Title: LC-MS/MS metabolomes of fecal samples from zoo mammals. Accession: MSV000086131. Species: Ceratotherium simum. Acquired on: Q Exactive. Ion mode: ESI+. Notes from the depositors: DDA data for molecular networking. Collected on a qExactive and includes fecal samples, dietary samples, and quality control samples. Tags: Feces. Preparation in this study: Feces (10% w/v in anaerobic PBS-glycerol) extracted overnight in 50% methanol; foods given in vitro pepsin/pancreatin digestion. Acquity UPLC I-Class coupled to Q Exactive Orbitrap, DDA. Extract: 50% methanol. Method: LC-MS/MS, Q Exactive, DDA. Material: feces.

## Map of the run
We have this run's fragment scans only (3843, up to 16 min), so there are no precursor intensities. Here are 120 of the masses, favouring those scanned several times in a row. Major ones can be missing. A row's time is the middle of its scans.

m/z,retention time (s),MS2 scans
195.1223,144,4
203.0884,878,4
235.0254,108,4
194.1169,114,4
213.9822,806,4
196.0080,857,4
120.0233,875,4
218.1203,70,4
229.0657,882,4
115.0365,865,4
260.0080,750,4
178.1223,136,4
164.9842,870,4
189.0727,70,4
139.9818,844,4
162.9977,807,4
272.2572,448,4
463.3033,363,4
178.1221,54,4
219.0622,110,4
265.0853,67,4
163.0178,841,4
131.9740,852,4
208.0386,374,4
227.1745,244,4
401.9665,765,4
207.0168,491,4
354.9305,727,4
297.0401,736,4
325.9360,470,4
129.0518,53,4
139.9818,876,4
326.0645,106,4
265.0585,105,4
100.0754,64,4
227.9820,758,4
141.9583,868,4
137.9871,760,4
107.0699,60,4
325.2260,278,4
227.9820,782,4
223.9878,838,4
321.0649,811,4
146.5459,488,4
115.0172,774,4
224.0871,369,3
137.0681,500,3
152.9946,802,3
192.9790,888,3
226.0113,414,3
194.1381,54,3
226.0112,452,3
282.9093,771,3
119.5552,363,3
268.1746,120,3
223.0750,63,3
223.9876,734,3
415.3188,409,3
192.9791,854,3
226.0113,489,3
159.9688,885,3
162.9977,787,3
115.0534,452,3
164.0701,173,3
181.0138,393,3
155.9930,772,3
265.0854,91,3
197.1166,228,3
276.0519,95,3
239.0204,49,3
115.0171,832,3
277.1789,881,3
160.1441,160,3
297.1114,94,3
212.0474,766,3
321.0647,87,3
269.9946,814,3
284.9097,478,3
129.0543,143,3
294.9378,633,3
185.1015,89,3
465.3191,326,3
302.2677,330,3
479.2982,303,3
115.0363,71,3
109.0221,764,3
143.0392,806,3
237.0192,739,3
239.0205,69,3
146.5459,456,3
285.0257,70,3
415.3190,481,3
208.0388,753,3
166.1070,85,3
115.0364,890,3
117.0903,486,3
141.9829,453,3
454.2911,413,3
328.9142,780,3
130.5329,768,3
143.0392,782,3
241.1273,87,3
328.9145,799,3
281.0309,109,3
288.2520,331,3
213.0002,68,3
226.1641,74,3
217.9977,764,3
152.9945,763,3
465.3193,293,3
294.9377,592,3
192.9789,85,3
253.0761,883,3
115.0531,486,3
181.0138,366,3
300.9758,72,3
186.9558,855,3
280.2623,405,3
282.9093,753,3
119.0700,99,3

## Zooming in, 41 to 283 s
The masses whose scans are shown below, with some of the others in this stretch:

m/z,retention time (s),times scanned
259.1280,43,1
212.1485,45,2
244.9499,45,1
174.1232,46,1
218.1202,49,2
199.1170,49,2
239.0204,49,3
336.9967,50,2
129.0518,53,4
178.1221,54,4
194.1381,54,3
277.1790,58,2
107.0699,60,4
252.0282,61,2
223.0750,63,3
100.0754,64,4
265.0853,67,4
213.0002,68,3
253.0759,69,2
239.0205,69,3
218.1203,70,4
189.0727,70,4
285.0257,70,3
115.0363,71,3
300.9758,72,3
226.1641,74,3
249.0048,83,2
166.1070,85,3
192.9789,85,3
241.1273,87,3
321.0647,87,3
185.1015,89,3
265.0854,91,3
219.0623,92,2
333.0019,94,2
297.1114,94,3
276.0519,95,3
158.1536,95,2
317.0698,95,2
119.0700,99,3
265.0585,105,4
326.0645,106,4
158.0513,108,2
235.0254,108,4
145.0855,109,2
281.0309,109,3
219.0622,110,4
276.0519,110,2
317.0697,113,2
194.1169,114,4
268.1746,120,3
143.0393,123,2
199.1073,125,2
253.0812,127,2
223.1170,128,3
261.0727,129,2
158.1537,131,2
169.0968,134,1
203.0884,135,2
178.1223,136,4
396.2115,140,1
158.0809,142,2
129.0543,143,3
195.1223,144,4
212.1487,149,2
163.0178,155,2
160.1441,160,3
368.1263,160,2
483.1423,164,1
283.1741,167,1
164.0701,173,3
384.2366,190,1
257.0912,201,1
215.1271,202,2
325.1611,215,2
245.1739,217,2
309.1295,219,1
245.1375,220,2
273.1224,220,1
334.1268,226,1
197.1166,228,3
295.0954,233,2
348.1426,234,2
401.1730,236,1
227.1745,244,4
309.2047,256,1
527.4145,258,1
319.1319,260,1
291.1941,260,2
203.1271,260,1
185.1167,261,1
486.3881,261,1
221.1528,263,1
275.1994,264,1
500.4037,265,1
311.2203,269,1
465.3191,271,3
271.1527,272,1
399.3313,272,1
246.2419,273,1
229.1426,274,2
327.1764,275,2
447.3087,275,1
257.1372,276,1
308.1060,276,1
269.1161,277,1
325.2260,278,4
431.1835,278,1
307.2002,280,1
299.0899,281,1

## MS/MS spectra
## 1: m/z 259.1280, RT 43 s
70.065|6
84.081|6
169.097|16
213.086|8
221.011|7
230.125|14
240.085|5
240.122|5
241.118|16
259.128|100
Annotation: Ion formula C11H19N2O5+; adduct and structure open. Confidence 0.99.
Peaks: m/z 259.128 C11H19N2O5+ (precursor) | m/z 241.118 C11H17N2O4+ loss of H2O | m/z 213.086 C9H13N2O4+ loss of C2H6O | m/z 169.097 C8H13N2O2+ loss of C3H6O3 | m/z 84.081 C5H10N+ | m/z 70.065 C4H8N+

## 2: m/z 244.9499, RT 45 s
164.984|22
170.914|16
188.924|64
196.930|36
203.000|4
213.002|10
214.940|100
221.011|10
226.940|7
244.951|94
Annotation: Reads as inorganic or metal-containing ion. Confidence 0.80.

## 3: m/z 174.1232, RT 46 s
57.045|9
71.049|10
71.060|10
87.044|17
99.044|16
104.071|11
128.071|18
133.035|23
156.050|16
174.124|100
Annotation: Best ion formula, uncertain: C7H16N3O2+. Confidence 0.71.
Candidates for C7H15N3O2 [M+H]+, with the chance of each: CN=C(NC)NCCCC(=O)O (in silico), p=0.17 | other, p=0.83
Peaks: m/z 174.124 C7H16N3O2+ (precursor) | m/z 128.071 C6H10NO2+ loss of CH6N2 | m/z 104.071 C4H10NO2+ loss of C3H6N2 | m/z 99.044 C5H7O2+ loss of C2H9N3 | m/z 87.044 C4H7O2+ loss of C3H9N3 | m/z 71.060 C3H7N2+ | m/z 71.049 C4H7O+ | m/z 57.045 C2H5N2+

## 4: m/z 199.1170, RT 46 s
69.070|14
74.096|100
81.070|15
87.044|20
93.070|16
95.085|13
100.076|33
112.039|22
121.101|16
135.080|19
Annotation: Ion formula C7H19O6+; adduct and structure open. Another ion of the same compound would help confirm this. Much of the strong signal is not assigned to this ion.

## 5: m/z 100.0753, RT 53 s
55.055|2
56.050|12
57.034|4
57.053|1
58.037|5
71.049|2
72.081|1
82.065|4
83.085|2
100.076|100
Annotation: Ion formula C5H10NO+; adduct and structure open. Confidence 1.00.
Peaks: m/z 100.076 C5H10NO+ (precursor) | m/z 82.065 C5H8N+ loss of H2O | m/z 72.081 C4H10N+ loss of CO | m/z 71.049 C4H7O+ loss of CH3N | m/z 57.034 C3H5O+ loss of C2H5N | m/z 56.050 C3H6N+ loss of C2H4O | m/z 55.055 C4H7+ loss of CH3NO

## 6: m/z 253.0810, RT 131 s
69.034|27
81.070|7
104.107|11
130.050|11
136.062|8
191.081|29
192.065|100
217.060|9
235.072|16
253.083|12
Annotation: Best ion formula, uncertain: C11H13N2O5+. Confidence 0.51.
Peaks: m/z 253.083 C11H13N2O5+ (precursor) | m/z 235.072 C11H11N2O4+ loss of H2O | m/z 217.060 C11H9N2O3+ loss of 2 H2O | m/z 192.065 C10H10NO3+ loss of CH3NO2 | m/z 191.081 C10H11N2O2+ loss of CH2O3 | m/z 130.050 C5H8NO3+ | m/z 81.070 C6H9+ | m/z 69.034 C4H5O+

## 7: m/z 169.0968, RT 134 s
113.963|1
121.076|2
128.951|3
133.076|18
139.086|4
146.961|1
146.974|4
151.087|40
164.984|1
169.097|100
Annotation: Likely formula C8H12N2O2 ([M+H]+, ion C8H13N2O2+). Confidence 0.96.
Candidates for C8H12N2O2 [M+H]+, with the chance of each: 2-[5-(2-hydroxyethyl)pyrazin-2-yl]ethanol, OCCc1cnc(CCO)cn1, p=0.34 | 2-[3-(2-hydroxyethyl)pyrazin-2-yl]ethanol, OCCc1nccnc1CCO, p=0.25 | other, p=0.41
Peaks: m/z 169.097 C8H13N2O2+ (precursor) | m/z 151.087 C8H11N2O+ loss of H2O | m/z 139.086 C7H11N2O+ loss of CH2O | m/z 133.076 C8H9N2+ loss of 2 H2O | m/z 121.076 C7H9N2+ loss of CH4O2

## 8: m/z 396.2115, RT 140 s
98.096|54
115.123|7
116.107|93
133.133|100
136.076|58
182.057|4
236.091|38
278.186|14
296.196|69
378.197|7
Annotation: Likely formula C19H29N3O6 ([M+H]+, ion C19H30N3O6+). Confidence 0.97.
Candidates for C19H29N3O6 [M+H]+, with the chance of each: NCCCCC(CO)NC(=O)C(Cc1ccc(O)cc1)NC(=O)CCC(=O)O (in silico), p=0.12 | other, p=0.88
Peaks: m/z 296.196 C15H26N3O3+ | m/z 278.186 C15H24N3O2+ | m/z 236.091 C12H14NO4+ | m/z 182.057 C7H8N3O3+ | m/z 136.076 C8H10NO+ | m/z 133.133 C6H17N2O+ | m/z 116.107 C6H14NO+ | m/z 115.123 C6H15N2+ | m/z 98.096 C6H12N+

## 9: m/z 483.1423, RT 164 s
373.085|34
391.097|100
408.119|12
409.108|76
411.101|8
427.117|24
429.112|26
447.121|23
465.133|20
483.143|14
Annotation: The ion is best explained as C29H23O7+.
Peaks: m/z 483.143 C29H23O7+ (precursor) | m/z 465.133 C29H21O6+ loss of H2O | m/z 447.121 C29H19O5+ loss of 2 H2O | m/z 429.112 C29H17O4+ loss of 3 H2O | m/z 427.117 C26H19O6+ loss of C3H4O | m/z 411.101 C29H15O3+ | m/z 409.108 C26H17O5+ loss of C3H6O2 | m/z 408.119 C23H20O7+• | m/z 391.097 C26H15O4+ loss of C3H8O3

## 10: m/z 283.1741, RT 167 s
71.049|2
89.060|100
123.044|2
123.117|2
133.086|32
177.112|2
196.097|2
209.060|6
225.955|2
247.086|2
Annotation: Ion formula C12H27O7+; adduct and structure open. Confidence 1.00. Class: Organooxygen compounds.
Peaks: m/z 133.086 C6H13O3+ | m/z 89.060 C4H9O2+

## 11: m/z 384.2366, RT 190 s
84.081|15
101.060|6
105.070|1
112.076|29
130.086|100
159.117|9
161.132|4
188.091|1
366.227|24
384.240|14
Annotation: Ion formula C20H34NO6+; adduct and structure open. Confidence 0.99. Class: Prenol lipids.
Peaks: m/z 384.240 C20H34NO6+ (precursor) | m/z 366.227 C20H32NO5+ loss of H2O | m/z 161.132 C12H17+ | m/z 159.117 C12H15+ | m/z 130.086 C6H12NO2+ | m/z 112.076 C6H10NO+ | m/z 101.060 C5H9O2+ | m/z 84.081 C5H10N+

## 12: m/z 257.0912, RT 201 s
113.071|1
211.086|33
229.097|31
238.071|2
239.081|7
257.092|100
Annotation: Likely formula C14H12N2O3 ([M+H]+, ion C14H13N2O3+). Confidence 0.99.
Peaks: m/z 257.092 C14H13N2O3+ (precursor) | m/z 239.081 C14H11N2O2+ loss of H2O | m/z 229.097 C13H13N2O2+ loss of CO | m/z 211.086 C13H11N2O+ loss of CH2O2

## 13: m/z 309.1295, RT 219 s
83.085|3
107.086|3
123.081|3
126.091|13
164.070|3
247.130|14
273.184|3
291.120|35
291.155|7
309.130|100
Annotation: Likely formula C14H22O6 ([M+Na]+, ion C14H22NaO6+). Confidence 0.94.
Peaks: m/z 309.130 C14H22NaO6+ (precursor) | m/z 291.120 C14H20NaO5+ loss of H2O | m/z 247.130 C13H20NaO3+ loss of CH2O3 | m/z 123.081 C8H11O+ | m/z 107.086 C8H11+ | m/z 83.085 C6H11+

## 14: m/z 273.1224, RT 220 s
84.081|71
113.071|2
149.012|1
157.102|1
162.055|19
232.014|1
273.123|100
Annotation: Likely formula C15H16N2O3 ([M+H]+, ion C15H17N2O3+). Confidence 0.89.
Peaks: m/z 273.123 C15H17N2O3+ (precursor) | m/z 162.055 C9H8NO2+ | m/z 84.081 C5H10N+

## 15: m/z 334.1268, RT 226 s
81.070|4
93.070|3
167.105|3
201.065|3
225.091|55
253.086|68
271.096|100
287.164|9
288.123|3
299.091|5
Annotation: Likely formula C17H16O6 ([M+NH4]+, ion C17H20NO6+). Confidence 0.85.
Peaks: m/z 299.091 C17H15O5+ loss of H2O + NH3 | m/z 271.096 C16H15O4+ loss of CH5NO2 | m/z 253.086 C16H13O3+ | m/z 225.091 C15H13O2+ | m/z 81.070 C6H9+

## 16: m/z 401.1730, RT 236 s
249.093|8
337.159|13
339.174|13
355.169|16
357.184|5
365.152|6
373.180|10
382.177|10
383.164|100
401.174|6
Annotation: Level 4: C26H25O4+.
Peaks: m/z 401.174 C26H25O4+ (precursor) | m/z 383.164 C26H23O3+ loss of H2O | m/z 373.180 C25H25O3+ loss of CO | m/z 365.152 C26H21O2+ loss of 2 H2O | m/z 357.184 C25H25O2+ loss of CO2 | m/z 355.169 C25H23O2+ loss of CH2O2 | m/z 339.174 C25H23O+ loss of CH2O3 | m/z 337.159 C25H21O+ loss of CH2O2 + H2O

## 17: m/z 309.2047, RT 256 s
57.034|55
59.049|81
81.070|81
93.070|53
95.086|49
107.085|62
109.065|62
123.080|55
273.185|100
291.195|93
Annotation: Ion formula C18H29O4+; adduct and structure open. Confidence 0.99.
Peaks: m/z 291.195 C18H27O3+ loss of H2O | m/z 273.185 C18H25O2+ loss of 2 H2O | m/z 123.080 C8H11O+ | m/z 109.065 C7H9O+ | m/z 107.085 C8H11+ | m/z 95.086 C7H11+ | m/z 93.070 C7H9+ | m/z 81.070 C6H9+ | m/z 59.049 C3H7O+ | m/z 57.034 C3H5O+

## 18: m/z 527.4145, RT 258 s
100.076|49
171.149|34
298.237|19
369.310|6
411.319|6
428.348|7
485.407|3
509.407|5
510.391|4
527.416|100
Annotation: Likely formula C28H54N4O5 ([M+H]+, ion C28H55N4O5+). Confidence 0.96. Class: Fatty Acyls.
Peaks: m/z 527.416 C28H55N4O5+ (precursor) | m/z 510.391 C28H52N3O5+ loss of NH3 | m/z 509.407 C28H53N4O4+ loss of H2O | m/z 428.348 C23H46N3O4+ loss of C5H9NO | m/z 369.310 C21H41N2O3+ | m/z 298.237 C17H32NO3+ | m/z 171.149 C9H19N2O+ | m/z 100.076 C5H10NO+

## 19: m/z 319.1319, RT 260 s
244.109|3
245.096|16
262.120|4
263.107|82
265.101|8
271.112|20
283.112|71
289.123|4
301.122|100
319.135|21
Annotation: Ion formula C21H19O3+; adduct and structure open. Confidence 0.98.
Peaks: m/z 319.135 C21H19O3+ (precursor) | m/z 301.122 C21H17O2+ loss of H2O | m/z 283.112 C21H15O+ loss of 2 H2O | m/z 271.112 C20H15O+ loss of CH4O2 | m/z 265.101 C21H13+ loss of 3 H2O | m/z 263.107 C18H15O2+ loss of C3H4O | m/z 245.096 C18H13O+ loss of C3H6O2

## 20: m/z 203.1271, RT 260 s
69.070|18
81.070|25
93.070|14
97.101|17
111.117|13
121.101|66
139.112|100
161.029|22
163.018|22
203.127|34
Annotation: Likely formula C10H18O4 ([M+H]+, ion C10H19O4+). Confidence 0.96.
Candidates for C10H18O4 [M+H]+, with the chance of each: Sebacic acid, O=C(O)CCCCCCCCC(=O)O, p=0.50 | other, p=0.50
Peaks: m/z 203.127 C10H19O4+ (precursor) | m/z 139.112 C9H15O+ loss of CH2O2 + H2O | m/z 121.101 C9H13+ | m/z 111.117 C8H15+ loss of C2H4O4 | m/z 97.101 C7H13+ | m/z 93.070 C7H9+ | m/z 81.070 C6H9+ | m/z 69.070 C5H9+

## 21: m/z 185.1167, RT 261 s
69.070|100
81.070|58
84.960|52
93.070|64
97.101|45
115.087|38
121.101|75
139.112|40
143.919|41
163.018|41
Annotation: Comes out with scan 20, and together they fit one molecule, C10H18O4, as [M+H]+ there and [M+H-H2O]+ here. The ion is then C10H17O3+.
Candidates for C10H18O4 [M+H-H2O]+, with the chance of each: Sebacic acid, O=C(O)CCCCCCCCC(=O)O, p=0.36 | other, p=0.64
Peaks: m/z 139.112 C9H15O+ loss of CH2O2 | m/z 121.101 C9H13+ loss of CH2O2 + H2O | m/z 97.101 C7H13+ loss of C3H4O3 | m/z 93.070 C7H9+ loss of C3H8O3 | m/z 81.070 C6H9+ | m/z 69.070 C5H9+

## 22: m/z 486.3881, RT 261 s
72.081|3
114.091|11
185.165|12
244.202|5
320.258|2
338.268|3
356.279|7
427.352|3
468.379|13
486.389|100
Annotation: Likely formula C26H51N3O5 ([M+H]+, ion C26H52N3O5+). Confidence 0.86.
Peaks: m/z 486.389 C26H52N3O5+ (precursor) | m/z 468.379 C26H50N3O4+ loss of H2O | m/z 427.352 C24H47N2O4+ loss of C2H5NO | m/z 356.279 C20H38NO4+ | m/z 338.268 C20H36NO3+ | m/z 244.202 C12H26N3O2+ | m/z 185.165 C10H21N2O+ | m/z 114.091 C6H12NO+ | m/z 72.081 C4H10N+

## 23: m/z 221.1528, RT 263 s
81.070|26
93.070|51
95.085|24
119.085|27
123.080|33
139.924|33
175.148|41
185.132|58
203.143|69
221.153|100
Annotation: Ion formula C14H21O2+; adduct and structure open. Confidence 1.00.
Peaks: m/z 221.153 C14H21O2+ (precursor) | m/z 203.143 C14H19O+ loss of H2O | m/z 185.132 C14H17+ loss of 2 H2O | m/z 175.148 C13H19+ loss of CH2O2 | m/z 123.080 C8H11O+ loss of C6H10O | m/z 119.085 C9H11+ | m/z 95.085 C7H11+ | m/z 93.070 C7H9+ | m/z 81.070 C6H9+

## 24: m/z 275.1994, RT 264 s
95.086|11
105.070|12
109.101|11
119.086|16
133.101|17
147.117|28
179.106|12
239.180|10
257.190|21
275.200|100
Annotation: Ion formula C18H27O2+; adduct and structure open. Confidence 1.00. Class: Fatty Acyls.
Peaks: m/z 275.200 C18H27O2+ (precursor) | m/z 257.190 C18H25O+ loss of H2O | m/z 239.180 C18H23+ loss of 2 H2O | m/z 179.106 C11H15O2+ loss of C7H12 | m/z 147.117 C11H15+ | m/z 133.101 C10H13+ | m/z 119.086 C9H11+ | m/z 109.101 C8H13+ | m/z 105.070 C8H9+ | m/z 95.086 C7H11+

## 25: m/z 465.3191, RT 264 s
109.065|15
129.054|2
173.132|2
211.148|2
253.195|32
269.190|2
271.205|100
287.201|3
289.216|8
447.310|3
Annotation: Ion formula C27H45O6+; adduct and structure open. Confidence 0.99.
Peaks: m/z 289.216 C19H29O2+ | m/z 271.205 C19H27O+ | m/z 253.195 C19H25+ | m/z 109.065 C7H9O+

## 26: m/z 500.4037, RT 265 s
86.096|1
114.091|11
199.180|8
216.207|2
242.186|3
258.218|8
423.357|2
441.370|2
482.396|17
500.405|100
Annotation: Best ion formula, uncertain: C27H54N3O5+. Confidence 0.51.
Peaks: m/z 500.405 C27H54N3O5+ (precursor) | m/z 482.396 C27H52N3O4+ loss of H2O | m/z 423.357 C25H47N2O3+ loss of C2H7NO2 | m/z 258.218 C13H28N3O2+ | m/z 242.186 C12H24N3O2+ | m/z 216.207 C11H26N3O+ | m/z 199.180 C11H23N2O+ | m/z 114.091 C6H12NO+ | m/z 86.096 C5H12N+

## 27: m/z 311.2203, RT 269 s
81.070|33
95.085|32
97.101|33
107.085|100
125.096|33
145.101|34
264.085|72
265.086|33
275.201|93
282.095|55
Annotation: Ion formula C18H31O4+; adduct and structure open. Confidence 1.00.
Peaks: m/z 275.201 C18H27O2+ loss of 2 H2O | m/z 145.101 C11H13+ | m/z 125.096 C8H13O+ | m/z 107.085 C8H11+ | m/z 97.101 C7H13+ | m/z 95.085 C7H11+ | m/z 81.070 C6H9+

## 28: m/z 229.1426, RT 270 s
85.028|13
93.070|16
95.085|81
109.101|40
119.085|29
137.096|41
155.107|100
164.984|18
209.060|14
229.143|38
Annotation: Likely formula C12H20O4 ([M+H]+, ion C12H21O4+). Confidence 0.94.
Peaks: m/z 229.143 C12H21O4+ (precursor) | m/z 155.107 C9H15O2+ loss of C3H6O2 | m/z 137.096 C9H13O+ loss of C3H8O3 | m/z 119.085 C9H11+ | m/z 109.101 C8H13+ | m/z 95.085 C7H11+ | m/z 93.070 C7H9+ | m/z 85.028 C4H5O2+

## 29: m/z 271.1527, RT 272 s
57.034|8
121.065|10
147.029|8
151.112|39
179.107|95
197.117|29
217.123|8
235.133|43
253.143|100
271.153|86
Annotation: Ion formula C14H23O5+; adduct and structure open. Confidence 0.99.
Peaks: m/z 271.153 C14H23O5+ (precursor) | m/z 253.143 C14H21O4+ loss of H2O | m/z 235.133 C14H19O3+ loss of 2 H2O | m/z 217.123 C14H17O2+ loss of 3 H2O | m/z 197.117 C11H17O3+ loss of C3H6O2 | m/z 179.107 C11H15O2+ loss of C3H8O3 | m/z 151.112 C10H15O+ | m/z 147.029 C5H7O5+ | m/z 121.065 C8H9O+ | m/z 57.034 C3H5O+

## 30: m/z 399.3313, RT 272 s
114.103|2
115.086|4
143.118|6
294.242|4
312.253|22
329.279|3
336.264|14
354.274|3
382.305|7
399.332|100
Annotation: Likely formula C21H42N4O3 ([M+H]+, ion C21H43N4O3+). Confidence 0.88.
Peaks: m/z 399.332 C21H43N4O3+ (precursor) | m/z 382.305 C21H40N3O3+ loss of NH3 | m/z 354.274 C19H36N3O3+ loss of C2H7N | m/z 336.264 C19H34N3O2+ | m/z 329.279 C18H37N2O3+ loss of C3H6N2 | m/z 312.253 C18H34NO3+ loss of C3H9N3 | m/z 294.242 C18H32NO2+ | m/z 143.118 C7H15N2O+ | m/z 115.086 C5H11N2O+ | m/z 114.103 C5H12N3+

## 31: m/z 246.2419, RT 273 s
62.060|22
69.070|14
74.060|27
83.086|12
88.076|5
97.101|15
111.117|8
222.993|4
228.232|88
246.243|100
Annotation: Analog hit: N-(10-hydroxy-10-methylundecyl)acetamide | CC(=O)NCCCCCCCCCC(C)(C)O | [M+H]+ | delta +2.0157 | +H2. That gives C14H31NO2 ([M+H]+). The formula is firmer than the structure.
Peaks: m/z 246.243 C14H32NO2+ (precursor) | m/z 228.232 C14H30NO+ loss of H2O | m/z 111.117 C8H15+ | m/z 97.101 C7H13+ | m/z 83.086 C6H11+ | m/z 74.060 C3H8NO+ | m/z 69.070 C5H9+ | m/z 62.060 C2H8NO+

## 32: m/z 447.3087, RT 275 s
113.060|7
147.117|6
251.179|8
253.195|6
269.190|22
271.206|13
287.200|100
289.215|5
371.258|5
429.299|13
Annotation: Ion formula C27H43O5+; adduct and structure open. Confidence 1.00. Class: Steroids and steroid derivatives.
Peaks: m/z 429.299 C27H41O4+ loss of H2O | m/z 371.258 C24H35O3+ loss of C3H8O2 | m/z 289.215 C19H29O2+ | m/z 287.200 C19H27O2+ | m/z 271.206 C19H27O+ | m/z 269.190 C19H25O+ | m/z 253.195 C19H25+ | m/z 147.117 C11H15+ | m/z 113.060 C6H9O2+

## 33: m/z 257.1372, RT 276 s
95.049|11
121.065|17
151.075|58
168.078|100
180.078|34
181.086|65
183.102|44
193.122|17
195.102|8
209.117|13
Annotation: Likely formula C13H20O5 ([M+H]+, ion C13H21O5+). Confidence 0.99.
Peaks: m/z 209.117 C12H17O3+ loss of CH4O2 | m/z 195.102 C11H15O3+ loss of C2H6O2 | m/z 193.122 C12H17O2+ loss of CH2O2 + H2O | m/z 183.102 C10H15O3+ loss of C3H6O2 | m/z 181.086 C10H13O3+ loss of C3H8O2 | m/z 180.078 C10H12O3+• | m/z 168.078 C9H12O3+• | m/z 151.075 C9H11O2+ | m/z 121.065 C8H9O+ | m/z 95.049 C6H7O+

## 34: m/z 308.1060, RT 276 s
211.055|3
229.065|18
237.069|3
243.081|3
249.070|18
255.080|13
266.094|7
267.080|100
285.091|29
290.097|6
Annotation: Level 4: C22H14NO+.
Peaks: m/z 290.097 C22H12N+ loss of H2O | m/z 267.080 C20H11O+ loss of C2H3N | m/z 255.080 C19H11O+ loss of C3H3N | m/z 229.065 C17H9O+ loss of C5H5N

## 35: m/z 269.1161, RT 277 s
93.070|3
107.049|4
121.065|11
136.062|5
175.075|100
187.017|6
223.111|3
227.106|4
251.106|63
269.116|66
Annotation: Ion formula C17H17O3+; adduct and structure open. Confidence 1.00.
Peaks: m/z 269.116 C17H17O3+ (precursor) | m/z 251.106 C17H15O2+ loss of H2O | m/z 175.075 C11H11O2+ loss of C6H6O | m/z 121.065 C8H9O+ | m/z 107.049 C7H7O+

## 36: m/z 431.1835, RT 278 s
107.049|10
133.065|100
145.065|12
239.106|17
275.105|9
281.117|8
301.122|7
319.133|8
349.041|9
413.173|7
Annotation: Ion formula C27H27O5+; adduct and structure open. Confidence 0.94.
Peaks: m/z 319.133 C21H19O3+ | m/z 301.122 C21H17O2+ | m/z 281.117 C18H17O3+ | m/z 239.106 C16H15O2+ | m/z 145.065 C10H9O+ | m/z 133.065 C9H9O+ | m/z 107.049 C7H7O+

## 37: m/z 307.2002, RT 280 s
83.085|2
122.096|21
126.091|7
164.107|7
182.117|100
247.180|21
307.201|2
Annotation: Best ion formula, uncertain: C17H27N2O3+. Confidence 0.51.
Peaks: m/z 307.201 C17H27N2O3+ (precursor) | m/z 247.180 C15H23N2O+ loss of C2H4O2 | m/z 182.117 C10H16NO2+ | m/z 164.107 C10H14NO+ | m/z 126.091 C7H12NO+ | m/z 122.096 C8H12N+

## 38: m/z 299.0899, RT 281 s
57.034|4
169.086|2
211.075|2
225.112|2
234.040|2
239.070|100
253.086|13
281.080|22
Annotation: Ion formula C17H15O5+; adduct and structure open. Confidence 1.00.
Peaks: m/z 281.080 C17H13O4+ loss of H2O | m/z 253.086 C16H13O3+ loss of CH2O2 | m/z 239.070 C15H11O3+ loss of C2H4O2 | m/z 57.034 C3H5O+

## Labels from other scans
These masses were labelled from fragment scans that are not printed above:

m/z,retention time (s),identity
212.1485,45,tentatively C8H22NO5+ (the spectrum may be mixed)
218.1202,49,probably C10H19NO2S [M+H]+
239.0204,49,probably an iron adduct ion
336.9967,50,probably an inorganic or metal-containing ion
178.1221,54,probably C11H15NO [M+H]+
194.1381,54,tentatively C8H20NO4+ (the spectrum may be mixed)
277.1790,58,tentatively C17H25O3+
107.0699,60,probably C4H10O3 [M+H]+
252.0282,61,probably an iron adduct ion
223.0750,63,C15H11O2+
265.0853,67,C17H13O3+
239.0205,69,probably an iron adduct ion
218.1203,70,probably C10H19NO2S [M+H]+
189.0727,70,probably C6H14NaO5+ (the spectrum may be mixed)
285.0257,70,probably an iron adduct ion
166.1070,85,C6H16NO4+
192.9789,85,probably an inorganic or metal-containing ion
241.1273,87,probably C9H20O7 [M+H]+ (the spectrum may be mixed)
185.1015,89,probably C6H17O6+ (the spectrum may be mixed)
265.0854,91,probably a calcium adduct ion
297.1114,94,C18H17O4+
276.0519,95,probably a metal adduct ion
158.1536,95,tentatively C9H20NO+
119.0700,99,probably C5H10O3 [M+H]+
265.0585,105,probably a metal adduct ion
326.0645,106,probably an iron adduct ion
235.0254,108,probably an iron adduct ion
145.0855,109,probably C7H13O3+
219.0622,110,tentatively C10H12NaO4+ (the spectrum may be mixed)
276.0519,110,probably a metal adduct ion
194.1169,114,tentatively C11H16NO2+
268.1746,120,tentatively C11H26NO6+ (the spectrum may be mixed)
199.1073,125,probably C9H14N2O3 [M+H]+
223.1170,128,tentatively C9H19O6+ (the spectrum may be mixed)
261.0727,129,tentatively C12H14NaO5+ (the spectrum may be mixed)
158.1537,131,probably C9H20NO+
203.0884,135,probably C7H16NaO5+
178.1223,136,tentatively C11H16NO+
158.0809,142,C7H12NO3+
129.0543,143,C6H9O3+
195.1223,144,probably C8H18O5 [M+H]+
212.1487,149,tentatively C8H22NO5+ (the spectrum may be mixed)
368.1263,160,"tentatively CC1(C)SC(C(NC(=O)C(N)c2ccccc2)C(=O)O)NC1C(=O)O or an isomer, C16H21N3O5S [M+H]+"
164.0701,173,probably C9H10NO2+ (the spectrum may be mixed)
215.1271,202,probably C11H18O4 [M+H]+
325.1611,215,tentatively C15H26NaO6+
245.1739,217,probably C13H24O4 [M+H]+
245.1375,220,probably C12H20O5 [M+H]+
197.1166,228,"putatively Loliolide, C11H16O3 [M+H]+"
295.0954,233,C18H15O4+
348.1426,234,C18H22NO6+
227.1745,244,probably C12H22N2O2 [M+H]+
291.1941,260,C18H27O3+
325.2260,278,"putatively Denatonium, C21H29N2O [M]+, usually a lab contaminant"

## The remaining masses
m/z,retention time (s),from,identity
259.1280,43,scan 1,C11H19N2O5+
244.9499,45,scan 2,probably an inorganic or metal-containing ion
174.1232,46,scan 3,tentatively C7H16N3O2+
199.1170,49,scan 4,probably C7H19O6+ (the spectrum may be mixed)
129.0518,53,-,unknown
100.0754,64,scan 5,C5H10NO+
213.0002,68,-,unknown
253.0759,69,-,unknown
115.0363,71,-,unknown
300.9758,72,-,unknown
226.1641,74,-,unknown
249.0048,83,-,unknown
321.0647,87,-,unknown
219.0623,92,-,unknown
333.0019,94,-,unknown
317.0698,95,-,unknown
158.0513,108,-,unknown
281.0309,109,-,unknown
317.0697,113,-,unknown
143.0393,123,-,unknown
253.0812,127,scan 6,tentatively C11H13N2O5+
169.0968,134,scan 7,probably C8H12N2O2 [M+H]+
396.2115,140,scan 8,probably C19H29N3O6 [M+H]+
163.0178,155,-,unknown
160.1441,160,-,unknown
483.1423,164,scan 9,C29H23O7+
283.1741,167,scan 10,C12H27O7+
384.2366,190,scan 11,C20H34NO6+
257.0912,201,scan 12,probably C14H12N2O3 [M+H]+
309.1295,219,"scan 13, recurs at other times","probably C14H22O6 [M+Na]+ (perhaps background, or a peak's tail)"
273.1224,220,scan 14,probably C15H16N2O3 [M+H]+
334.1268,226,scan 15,probably C17H16O6 [M+NH4]+
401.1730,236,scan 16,C26H25O4+
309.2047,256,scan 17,C18H29O4+
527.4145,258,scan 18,probably C28H54N4O5 [M+H]+
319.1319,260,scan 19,C21H19O3+
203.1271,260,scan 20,probably C10H18O4 [M+H]+
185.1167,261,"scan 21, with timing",probably [M+H-H2O]+ of the molecule that gives 203.1271 (C10H18O4)
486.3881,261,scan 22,probably C26H51N3O5 [M+H]+
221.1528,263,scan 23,C14H21O2+
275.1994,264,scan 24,C18H27O2+
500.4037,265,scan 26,tentatively C27H54N3O5+
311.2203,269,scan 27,C18H31O4+
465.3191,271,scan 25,C27H45O6+
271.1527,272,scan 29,C14H23O5+
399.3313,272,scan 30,probably C21H42N4O3 [M+H]+
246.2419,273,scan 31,probably C14H31NO2 [M+H]+
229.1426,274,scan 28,probably C12H20O4 [M+H]+
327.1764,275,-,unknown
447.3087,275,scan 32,C27H43O5+
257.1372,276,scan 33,probably C13H20O5 [M+H]+
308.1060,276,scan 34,C22H14NO+
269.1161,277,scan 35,C17H17O3+
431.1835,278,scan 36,C27H27O5+
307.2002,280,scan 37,tentatively C17H27N2O3+
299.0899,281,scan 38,C17H15O5+

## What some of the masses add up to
- At 260 s, 2 masses probably come from one molecule, C10H18O4: 203.1271 [M+H]+ and 185.1167 [M+H-H2O]+.